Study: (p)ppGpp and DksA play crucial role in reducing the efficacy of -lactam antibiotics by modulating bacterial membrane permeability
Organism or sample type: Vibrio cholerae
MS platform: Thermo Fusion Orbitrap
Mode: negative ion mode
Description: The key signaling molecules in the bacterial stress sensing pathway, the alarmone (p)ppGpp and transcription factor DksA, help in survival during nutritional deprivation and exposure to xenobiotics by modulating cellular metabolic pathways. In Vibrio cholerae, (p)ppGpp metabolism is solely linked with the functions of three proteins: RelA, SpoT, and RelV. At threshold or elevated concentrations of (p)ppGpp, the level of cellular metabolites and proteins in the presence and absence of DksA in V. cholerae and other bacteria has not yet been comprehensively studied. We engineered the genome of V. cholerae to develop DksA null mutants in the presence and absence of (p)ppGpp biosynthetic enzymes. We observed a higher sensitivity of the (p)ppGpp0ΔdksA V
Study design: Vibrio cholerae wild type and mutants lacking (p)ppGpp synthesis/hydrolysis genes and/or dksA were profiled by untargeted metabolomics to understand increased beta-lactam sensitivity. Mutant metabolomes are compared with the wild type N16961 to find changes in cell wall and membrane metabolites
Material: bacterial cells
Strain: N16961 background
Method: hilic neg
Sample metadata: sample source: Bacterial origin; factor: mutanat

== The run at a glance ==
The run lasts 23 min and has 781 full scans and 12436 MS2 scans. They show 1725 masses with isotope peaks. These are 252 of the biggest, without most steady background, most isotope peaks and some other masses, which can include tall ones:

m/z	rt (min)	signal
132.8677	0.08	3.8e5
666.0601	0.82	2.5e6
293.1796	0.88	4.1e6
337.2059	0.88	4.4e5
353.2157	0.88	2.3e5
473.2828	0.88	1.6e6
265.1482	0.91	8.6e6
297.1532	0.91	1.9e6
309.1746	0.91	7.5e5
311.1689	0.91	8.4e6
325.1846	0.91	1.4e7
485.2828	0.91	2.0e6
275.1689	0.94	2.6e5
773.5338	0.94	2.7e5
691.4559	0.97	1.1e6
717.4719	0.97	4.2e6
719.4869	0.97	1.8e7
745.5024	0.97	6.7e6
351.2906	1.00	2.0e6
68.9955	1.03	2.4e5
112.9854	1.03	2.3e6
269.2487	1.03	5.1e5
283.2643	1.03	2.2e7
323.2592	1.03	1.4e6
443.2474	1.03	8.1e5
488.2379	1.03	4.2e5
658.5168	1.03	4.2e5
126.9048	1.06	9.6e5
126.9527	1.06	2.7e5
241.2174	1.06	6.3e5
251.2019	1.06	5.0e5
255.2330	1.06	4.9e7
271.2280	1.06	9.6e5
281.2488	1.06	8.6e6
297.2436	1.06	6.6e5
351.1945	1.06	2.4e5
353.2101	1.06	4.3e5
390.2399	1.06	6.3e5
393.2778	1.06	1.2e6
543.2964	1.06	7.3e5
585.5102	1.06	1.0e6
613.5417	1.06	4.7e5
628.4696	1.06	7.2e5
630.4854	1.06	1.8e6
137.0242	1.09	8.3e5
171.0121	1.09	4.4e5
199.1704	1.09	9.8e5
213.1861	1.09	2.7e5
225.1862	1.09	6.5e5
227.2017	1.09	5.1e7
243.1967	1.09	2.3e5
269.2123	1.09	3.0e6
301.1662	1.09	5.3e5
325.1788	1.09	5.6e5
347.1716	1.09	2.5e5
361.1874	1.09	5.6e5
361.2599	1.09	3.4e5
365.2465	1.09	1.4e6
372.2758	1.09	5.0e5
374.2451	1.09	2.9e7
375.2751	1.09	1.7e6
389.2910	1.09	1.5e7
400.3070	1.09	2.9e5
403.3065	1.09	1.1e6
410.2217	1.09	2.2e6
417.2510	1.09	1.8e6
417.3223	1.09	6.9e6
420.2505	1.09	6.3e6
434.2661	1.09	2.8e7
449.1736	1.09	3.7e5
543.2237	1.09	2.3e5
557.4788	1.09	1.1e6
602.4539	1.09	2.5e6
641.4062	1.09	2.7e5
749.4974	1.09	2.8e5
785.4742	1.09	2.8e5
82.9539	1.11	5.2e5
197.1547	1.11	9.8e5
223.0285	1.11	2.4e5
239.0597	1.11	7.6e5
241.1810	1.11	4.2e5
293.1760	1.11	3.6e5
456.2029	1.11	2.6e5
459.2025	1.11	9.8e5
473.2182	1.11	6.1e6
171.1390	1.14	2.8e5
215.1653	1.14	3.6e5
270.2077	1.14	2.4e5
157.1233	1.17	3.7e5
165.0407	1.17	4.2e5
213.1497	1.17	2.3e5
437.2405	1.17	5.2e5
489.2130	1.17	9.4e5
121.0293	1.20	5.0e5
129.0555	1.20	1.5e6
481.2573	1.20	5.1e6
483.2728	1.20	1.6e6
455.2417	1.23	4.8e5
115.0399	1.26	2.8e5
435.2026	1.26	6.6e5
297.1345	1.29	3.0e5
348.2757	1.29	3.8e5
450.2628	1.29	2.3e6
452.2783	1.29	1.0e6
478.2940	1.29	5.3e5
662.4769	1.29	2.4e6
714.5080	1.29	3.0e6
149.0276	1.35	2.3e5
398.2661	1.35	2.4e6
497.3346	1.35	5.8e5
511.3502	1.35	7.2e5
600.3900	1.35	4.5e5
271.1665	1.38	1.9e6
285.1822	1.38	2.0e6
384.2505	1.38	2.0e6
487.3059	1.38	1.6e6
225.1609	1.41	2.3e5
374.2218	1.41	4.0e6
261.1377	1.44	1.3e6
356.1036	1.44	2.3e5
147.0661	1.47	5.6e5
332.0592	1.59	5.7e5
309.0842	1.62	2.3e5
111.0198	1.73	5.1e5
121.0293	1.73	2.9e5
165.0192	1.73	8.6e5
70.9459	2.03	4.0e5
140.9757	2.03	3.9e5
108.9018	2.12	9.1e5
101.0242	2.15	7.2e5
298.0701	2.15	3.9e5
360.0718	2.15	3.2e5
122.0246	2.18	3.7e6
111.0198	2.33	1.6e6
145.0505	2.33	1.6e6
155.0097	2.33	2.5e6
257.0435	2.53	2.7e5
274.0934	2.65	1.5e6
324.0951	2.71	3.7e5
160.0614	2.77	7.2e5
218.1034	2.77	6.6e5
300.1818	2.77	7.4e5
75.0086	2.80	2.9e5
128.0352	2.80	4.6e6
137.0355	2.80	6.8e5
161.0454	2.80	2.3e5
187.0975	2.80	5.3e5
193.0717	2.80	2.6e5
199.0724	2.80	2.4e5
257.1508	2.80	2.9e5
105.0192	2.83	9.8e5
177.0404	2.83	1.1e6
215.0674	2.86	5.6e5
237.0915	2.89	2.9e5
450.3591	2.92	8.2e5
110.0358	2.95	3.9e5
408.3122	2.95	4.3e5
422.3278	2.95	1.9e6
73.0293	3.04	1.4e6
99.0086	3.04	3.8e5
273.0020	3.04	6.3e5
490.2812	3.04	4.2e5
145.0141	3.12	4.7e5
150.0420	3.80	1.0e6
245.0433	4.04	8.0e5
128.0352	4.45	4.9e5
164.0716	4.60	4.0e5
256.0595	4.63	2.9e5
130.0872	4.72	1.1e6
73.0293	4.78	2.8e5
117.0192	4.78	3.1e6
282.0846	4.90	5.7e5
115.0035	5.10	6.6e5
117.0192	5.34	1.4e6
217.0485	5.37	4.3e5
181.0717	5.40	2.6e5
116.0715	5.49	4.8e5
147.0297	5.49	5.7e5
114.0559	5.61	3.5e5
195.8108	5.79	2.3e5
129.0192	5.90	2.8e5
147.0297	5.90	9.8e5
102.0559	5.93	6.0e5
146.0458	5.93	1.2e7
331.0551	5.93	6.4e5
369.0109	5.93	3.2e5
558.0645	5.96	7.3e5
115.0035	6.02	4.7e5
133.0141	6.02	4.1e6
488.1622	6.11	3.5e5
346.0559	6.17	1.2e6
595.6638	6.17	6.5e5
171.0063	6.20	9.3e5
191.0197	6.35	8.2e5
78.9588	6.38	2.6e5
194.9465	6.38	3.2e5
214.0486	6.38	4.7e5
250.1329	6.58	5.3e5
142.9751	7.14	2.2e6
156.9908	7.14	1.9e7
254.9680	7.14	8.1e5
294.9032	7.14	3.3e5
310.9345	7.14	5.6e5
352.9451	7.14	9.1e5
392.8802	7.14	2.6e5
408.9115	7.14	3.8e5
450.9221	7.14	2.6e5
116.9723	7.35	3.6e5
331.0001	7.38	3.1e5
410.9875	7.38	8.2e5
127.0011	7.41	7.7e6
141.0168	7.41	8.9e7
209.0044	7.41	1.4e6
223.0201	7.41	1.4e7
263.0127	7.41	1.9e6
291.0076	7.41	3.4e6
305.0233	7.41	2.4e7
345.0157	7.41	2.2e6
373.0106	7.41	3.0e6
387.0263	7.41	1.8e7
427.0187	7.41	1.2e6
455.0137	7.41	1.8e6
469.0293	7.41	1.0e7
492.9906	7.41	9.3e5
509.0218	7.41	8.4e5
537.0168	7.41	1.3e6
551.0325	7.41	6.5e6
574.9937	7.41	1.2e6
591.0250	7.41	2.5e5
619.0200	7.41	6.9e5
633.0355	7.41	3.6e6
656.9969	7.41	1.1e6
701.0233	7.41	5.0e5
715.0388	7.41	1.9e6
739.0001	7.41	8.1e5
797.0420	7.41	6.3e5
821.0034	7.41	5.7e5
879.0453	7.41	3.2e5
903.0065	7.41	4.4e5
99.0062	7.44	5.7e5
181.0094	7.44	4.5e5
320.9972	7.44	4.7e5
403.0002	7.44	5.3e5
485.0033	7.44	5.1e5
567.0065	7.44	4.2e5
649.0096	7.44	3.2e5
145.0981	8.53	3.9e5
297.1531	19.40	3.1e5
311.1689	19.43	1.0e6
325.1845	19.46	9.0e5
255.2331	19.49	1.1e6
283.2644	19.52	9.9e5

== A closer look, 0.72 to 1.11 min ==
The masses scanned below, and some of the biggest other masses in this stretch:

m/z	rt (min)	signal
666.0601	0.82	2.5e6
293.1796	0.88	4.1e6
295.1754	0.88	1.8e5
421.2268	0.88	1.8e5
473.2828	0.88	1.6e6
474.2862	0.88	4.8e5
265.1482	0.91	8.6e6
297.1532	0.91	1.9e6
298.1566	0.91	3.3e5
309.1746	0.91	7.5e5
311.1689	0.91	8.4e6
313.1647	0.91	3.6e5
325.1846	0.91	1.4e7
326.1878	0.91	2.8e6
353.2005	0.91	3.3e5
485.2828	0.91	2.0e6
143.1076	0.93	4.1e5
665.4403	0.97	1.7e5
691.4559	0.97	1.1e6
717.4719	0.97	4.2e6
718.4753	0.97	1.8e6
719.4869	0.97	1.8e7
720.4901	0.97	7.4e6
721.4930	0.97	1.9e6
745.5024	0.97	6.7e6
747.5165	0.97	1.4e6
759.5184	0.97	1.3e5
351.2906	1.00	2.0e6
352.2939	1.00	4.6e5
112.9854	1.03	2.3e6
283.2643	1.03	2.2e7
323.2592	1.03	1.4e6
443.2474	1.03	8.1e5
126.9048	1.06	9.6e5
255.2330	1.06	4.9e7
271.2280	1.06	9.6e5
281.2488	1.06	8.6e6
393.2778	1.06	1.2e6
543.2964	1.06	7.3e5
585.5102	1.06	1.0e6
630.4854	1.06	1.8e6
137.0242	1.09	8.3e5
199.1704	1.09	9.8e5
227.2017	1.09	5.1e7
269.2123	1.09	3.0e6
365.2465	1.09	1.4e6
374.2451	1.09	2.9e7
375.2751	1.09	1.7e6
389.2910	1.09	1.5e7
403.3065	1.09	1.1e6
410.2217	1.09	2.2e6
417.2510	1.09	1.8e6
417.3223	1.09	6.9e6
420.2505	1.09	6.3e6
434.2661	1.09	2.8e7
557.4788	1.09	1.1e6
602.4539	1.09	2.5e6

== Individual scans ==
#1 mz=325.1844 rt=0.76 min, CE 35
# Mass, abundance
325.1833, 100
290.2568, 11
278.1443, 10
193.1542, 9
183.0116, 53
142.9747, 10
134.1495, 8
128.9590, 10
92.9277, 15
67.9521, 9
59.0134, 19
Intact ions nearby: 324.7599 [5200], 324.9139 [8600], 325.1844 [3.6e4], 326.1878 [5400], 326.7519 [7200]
Best ion formula, uncertain: C18H29O3S-.

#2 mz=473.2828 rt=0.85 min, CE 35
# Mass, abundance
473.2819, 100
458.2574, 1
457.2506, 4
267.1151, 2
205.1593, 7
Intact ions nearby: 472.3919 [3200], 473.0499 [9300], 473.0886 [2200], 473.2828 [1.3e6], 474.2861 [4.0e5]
Composition C28H42O4P-; not identified further. (p = 0.99).
Fragment ions:
m/z 205.1593 C14H21O-
m/z 267.1151 C14H20O3P-
m/z 457.2506 C27H38O4P- (loss of CH4)
m/z 458.2574 C27H39O4P-•
m/z 473.2819 precursor

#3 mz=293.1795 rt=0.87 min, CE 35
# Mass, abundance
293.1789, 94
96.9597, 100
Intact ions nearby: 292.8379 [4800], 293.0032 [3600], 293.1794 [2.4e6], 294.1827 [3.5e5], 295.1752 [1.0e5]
Likely formula C14H30O4S ([M-H]-, ion C14H29O4S-). (p = 0.98). Class: Organic sulfuric acids and derivatives.
Fragment ions:
m/z 96.9597 HO4S-
m/z 293.1789 precursor

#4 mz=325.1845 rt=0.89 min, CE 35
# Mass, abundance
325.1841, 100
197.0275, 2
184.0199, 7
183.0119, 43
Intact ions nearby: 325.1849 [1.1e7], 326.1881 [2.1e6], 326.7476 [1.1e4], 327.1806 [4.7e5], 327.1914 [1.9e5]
[M-H]- of C18H30O3S; a weak lead is 4-dodecan-6-ylbenzenesulfonic acid, CCCCCCC(CCCCC)c1ccc(S(=O)(=O)O)cc1 or something close to it. (p = 0.52). Class: Benzene and substituted derivatives.
Fragment ions:
m/z 183.0119 C8H7O3S-
m/z 184.0199 C8H8O3S-•
m/z 197.0275 C9H9O3S-
m/z 325.1841 precursor

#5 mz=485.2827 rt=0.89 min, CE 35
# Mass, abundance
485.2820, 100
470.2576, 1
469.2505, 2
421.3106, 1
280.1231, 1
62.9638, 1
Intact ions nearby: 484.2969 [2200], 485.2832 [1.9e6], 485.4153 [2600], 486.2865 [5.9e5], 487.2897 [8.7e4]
Best ion formula, uncertain: C29H42O4P-. (p = 0.65).
Fragment ions:
m/z 280.1231 C15H21O3P-•
m/z 469.2505 C28H38O4P- (loss of CH4)
m/z 470.2576 C28H39O4P-•
m/z 485.2820 precursor
Structure candidates for C29H43O4P [M-H]-, most likely first:
CC(C)(C)c1cc2c(c(C(C)(C)C)c1)OP(=O)(O)Oc1c(cc(C(C)(C)C)cc1C(C)(C)C)C2, p=0.40
CC(C)(C)c1c2ccc(c1C(C)(C)C)OP(=O)(O)Oc1ccc(c(C(C)(C)C)c1C(C)(C)C)C2, p=0.03
not listed, p=0.57

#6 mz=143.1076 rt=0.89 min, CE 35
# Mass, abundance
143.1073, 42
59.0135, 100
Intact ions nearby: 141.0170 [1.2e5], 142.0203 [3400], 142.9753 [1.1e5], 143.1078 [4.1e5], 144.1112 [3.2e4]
Likely formula C8H16O2 ([M-H]-, ion C8H15O2-). This scan alone may not settle the call. (p = 0.89).
Fragment ions:
m/z 59.0135 C2H3O2- (loss of C6H12)
m/z 143.1073 precursor
Structure candidates for C8H16O2 [M-H]-, most likely first:
Hexyl acetate, CCCCCCOC(C)=O, p=0.23
not listed, p=0.77

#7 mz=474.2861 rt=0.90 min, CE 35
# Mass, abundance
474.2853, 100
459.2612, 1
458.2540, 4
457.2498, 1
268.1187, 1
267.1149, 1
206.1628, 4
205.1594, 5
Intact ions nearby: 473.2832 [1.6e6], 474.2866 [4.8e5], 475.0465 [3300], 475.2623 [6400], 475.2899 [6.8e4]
Best ion formula, uncertain: C27H40NO6-. This scan alone may not settle the call. (p = 0.87).
Fragment ions:
m/z 205.1594 C14H21O-
m/z 268.1187 C13H18NO5-
m/z 458.2540 C26H36NO6- (loss of CH4)
m/z 459.2612 C26H37NO6-•
m/z 474.2853 precursor

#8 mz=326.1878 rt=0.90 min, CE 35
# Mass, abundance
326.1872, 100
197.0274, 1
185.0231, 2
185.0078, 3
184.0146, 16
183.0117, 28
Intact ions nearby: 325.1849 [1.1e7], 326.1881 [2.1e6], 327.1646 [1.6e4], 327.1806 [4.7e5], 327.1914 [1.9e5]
[M-H]- of C18H30O3S; a weak lead is 4-dodecan-6-ylbenzenesulfonic acid, CCCCCCC(CCCCC)c1ccc(S(=O)(=O)O)cc1 or something close to it. (p = 0.51) Class: Benzene and substituted derivatives. What was isolated is the M+1 isotope of that ion.

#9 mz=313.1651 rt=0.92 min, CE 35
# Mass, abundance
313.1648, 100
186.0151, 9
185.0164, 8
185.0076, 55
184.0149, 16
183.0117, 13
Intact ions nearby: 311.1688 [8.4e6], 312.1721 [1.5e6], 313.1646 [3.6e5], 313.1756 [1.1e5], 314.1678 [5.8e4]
Best ion formula, uncertain: C17H27O3S-. What was isolated is the M+2 isotope of that ion.

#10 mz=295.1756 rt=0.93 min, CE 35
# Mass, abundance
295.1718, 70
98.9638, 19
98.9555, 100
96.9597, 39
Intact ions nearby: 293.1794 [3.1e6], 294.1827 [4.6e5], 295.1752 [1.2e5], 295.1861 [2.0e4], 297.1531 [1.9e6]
Likely inorganic or metal-containing ion. (p = 0.80)

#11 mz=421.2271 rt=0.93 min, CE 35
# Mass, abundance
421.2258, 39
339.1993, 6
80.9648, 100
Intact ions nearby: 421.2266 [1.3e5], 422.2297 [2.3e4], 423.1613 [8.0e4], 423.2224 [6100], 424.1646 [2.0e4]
Likely formula C20H38O7S ([M-H]-, ion C20H37O7S-). (p = 0.98). Class: Fatty Acyls.
Fragment ions:
m/z 80.9648 HO3S-
m/z 339.1993 C19H31O3S-
m/z 421.2258 precursor

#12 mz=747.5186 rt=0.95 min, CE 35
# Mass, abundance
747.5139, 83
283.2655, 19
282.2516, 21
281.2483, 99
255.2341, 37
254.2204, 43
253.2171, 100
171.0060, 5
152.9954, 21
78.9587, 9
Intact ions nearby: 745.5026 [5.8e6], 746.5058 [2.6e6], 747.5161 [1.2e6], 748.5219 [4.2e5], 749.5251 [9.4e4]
Likely formula C40H77O10P ([M-H]-, ion C40H76O10P-). (p = 0.97). Class: Glycerophospholipids.
Fragment ions:
m/z 78.9587 O3P-
m/z 152.9954 C3H6O5P-
m/z 171.0060 C3H8O6P-
m/z 253.2171 C16H29O2-
m/z 281.2483 C18H33O2-
m/z 747.5139 precursor

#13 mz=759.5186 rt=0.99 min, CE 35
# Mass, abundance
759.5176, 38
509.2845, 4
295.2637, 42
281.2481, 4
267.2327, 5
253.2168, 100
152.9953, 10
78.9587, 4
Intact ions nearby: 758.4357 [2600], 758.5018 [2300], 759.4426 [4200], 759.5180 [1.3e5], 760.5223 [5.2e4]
Lipid: PG 16:1_19:1 (C41H77O10P, [M-H]-).
Fragment ions:
m/z 78.9587 O3P-
m/z 152.9953 C3H6O5P-
m/z 253.2168 C16H29O2-
m/z 267.2327 C17H31O2-
m/z 281.2481 C18H33O2-
m/z 295.2637 C19H35O2-
m/z 759.5176 precursor

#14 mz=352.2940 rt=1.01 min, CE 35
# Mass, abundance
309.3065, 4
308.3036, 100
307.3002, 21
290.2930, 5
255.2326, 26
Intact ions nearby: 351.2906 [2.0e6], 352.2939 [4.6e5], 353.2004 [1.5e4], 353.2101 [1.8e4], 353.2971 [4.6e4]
Composition C22H39O3-; not identified further. What was isolated is the M+1 isotope of that ion.

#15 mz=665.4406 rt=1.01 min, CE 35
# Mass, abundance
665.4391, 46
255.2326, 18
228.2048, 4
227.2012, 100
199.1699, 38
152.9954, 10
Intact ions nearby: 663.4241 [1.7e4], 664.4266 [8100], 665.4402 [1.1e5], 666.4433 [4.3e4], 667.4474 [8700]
The fragments point to phosphatidylglycerol (or its isomer BMP): PG 14:0_14:0, C34H67O10P, [M-H]-.
Fragment ions:
m/z 152.9954 C3H6O5P-
m/z 199.1699 C12H23O2-
m/z 227.2012 C14H27O2-
m/z 255.2326 C16H31O2-
m/z 665.4391 precursor

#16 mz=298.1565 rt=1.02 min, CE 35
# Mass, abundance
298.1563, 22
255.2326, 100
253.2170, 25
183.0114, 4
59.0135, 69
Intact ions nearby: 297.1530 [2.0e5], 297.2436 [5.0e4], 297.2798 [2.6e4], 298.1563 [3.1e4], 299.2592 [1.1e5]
Composition C16H25O3S-; not identified further. What was isolated is the M+1 isotope of that ion.

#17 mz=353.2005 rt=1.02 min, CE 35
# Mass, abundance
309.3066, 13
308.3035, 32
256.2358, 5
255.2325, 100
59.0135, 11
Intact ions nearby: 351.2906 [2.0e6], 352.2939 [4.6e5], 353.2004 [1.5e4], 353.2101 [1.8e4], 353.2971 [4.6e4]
Likely formula C14H30O4S ([M+CH3COO]-, ion C16H33O6S-). (p = 0.90) Class: Organic sulfuric acids and derivatives. Another ion of the same compound would help confirm this. The spectrum may be mixed.
Fragment ions:
m/z 59.0135 C2H3O2-
m/z 255.2325 C16H31O2- (loss of H2O4S)

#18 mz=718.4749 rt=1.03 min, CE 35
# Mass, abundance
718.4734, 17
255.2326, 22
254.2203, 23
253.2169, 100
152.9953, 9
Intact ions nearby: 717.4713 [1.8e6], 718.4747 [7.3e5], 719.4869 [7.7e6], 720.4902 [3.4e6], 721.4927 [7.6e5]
Best ion formula, uncertain: C38H70O10P-.

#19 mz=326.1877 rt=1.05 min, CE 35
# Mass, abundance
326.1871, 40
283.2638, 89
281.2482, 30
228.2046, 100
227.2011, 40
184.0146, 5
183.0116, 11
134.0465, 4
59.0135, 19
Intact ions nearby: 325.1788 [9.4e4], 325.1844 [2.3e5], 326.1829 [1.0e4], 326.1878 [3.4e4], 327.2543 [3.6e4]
Composition C18H29O3S-; not identified further. What was isolated is the M+1 isotope of that ion. The spectrum may be mixed.

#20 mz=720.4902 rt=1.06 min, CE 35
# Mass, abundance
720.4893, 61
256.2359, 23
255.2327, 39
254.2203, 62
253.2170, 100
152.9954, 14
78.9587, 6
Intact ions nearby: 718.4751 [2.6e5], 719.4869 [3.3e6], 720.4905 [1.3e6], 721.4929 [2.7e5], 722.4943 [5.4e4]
Best ion formula, uncertain: C38H72O10P-.

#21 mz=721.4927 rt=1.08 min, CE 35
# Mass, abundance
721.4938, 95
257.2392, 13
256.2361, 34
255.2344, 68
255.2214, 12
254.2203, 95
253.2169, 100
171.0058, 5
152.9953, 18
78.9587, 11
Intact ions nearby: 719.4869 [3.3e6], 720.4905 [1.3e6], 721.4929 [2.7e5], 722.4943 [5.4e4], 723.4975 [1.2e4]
Composition C38H72O10P-; not identified further. What was isolated is the M+2 isotope of that ion.

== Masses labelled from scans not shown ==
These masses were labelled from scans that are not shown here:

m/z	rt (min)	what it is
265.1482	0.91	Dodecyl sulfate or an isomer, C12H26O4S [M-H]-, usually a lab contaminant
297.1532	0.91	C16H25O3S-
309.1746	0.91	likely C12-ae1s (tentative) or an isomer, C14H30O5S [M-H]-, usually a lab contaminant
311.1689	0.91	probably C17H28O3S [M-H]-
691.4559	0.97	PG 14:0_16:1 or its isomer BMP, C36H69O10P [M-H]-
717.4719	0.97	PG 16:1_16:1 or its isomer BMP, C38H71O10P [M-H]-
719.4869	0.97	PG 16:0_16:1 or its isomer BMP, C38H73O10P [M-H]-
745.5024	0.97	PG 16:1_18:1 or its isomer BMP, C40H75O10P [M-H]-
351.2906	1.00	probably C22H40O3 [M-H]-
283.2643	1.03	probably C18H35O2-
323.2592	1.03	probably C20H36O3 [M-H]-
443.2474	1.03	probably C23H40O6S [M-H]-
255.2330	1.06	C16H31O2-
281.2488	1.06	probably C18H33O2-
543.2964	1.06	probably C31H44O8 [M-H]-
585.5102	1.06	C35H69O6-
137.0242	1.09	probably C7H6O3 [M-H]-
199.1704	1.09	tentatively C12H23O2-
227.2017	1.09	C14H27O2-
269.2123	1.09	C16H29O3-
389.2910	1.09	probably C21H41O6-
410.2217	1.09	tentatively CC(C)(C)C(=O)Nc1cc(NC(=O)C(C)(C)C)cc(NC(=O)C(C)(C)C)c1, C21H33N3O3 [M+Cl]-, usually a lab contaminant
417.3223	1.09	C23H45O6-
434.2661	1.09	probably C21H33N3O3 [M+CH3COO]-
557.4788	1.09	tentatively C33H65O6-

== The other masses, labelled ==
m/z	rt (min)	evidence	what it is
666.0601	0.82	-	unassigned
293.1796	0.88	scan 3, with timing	probably [M-H]- of the molecule that gives 353.2005 (C14H30O4S)
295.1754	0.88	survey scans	probably an isotope peak of 293.1796
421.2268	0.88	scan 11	probably C20H38O7S [M-H]-
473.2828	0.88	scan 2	C28H42O4P-
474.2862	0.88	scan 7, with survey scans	probably an isotope peak of 473.2828, and not the ion that its scan alone suggests
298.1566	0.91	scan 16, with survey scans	probably an isotope peak of 297.1532
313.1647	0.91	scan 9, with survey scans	probably an isotope peak of 311.1689
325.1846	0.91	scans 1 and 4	tentatively 4-dodecan-6-ylbenzenesulfonic acid or an isomer, C18H30O3S [M-H]-, usually a lab contaminant
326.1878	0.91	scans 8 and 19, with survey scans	probably an isotope peak of 325.1846
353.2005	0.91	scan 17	probably C14H30O4S [M+CH3COO]- (the spectrum may be mixed)
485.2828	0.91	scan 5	tentatively C29H42O4P-
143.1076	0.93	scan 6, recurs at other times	probably C8H16O2 [M-H]- (perhaps background, or a peak's tail)
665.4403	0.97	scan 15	PG 14:0_14:0 or its isomer BMP, C34H67O10P [M-H]-
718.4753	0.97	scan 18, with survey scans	probably an isotope peak of 717.4719
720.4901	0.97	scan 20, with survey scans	probably an isotope peak of 719.4869
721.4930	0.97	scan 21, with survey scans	probably an isotope peak of 719.4869
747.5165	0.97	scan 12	probably C40H77O10P [M-H]-
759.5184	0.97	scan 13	PG 16:1_19:1 or its isomer BMP, C41H77O10P [M-H]-
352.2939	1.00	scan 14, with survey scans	probably an isotope peak of 351.2906
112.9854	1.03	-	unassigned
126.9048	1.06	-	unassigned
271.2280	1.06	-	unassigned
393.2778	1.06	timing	probably [M+Cl]- of the molecule that gives 417.3223 (C21H42O4)
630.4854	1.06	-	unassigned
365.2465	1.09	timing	probably [M+Cl]- of the molecule that gives 389.2910 (C19H38O4)
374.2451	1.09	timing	probably [M-H]- of the molecule that gives 410.2217 (C21H33N3O3), usually a lab contaminant
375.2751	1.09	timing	probably [M+HCOO]- of the molecule that gives 389.2910 (C19H38O4)
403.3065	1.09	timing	probably [M+HCOO]- of the molecule that gives 417.3223 (C21H42O4)
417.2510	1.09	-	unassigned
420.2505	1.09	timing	probably [M+HCOO]- of the molecule that gives 410.2217 (C21H33N3O3), usually a lab contaminant
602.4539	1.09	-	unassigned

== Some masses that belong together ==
- At 0.91 min, 2 masses probably come from one molecule, C14H30O4S: 353.2005 [M+CH3COO]- and 293.1796 [M-H]-.
- At 1.09 min, 3 masses probably come from one molecule, tentatively CC(C)(C)C(=O)Nc1cc(NC(=O)C(C)(C)C)cc(NC(=O)C(C)(C)C)c1 (C21H33N3O3), usually a lab contaminant: 410.2217 [M+Cl]-, 374.2451 [M-H]- and 420.2505 [M+HCOO]-.
- At 1.09 min, 3 masses probably come from one molecule, C19H38O4: 389.2910 [M+CH3COO]-, 375.2751 [M+HCOO]- and 365.2465 [M+Cl]-.
- At 1.09 min, 3 masses probably come from one molecule, C21H42O4: 417.3223 [M+CH3COO]-, 403.3065 [M+HCOO]- and 393.2778 [M+Cl]-.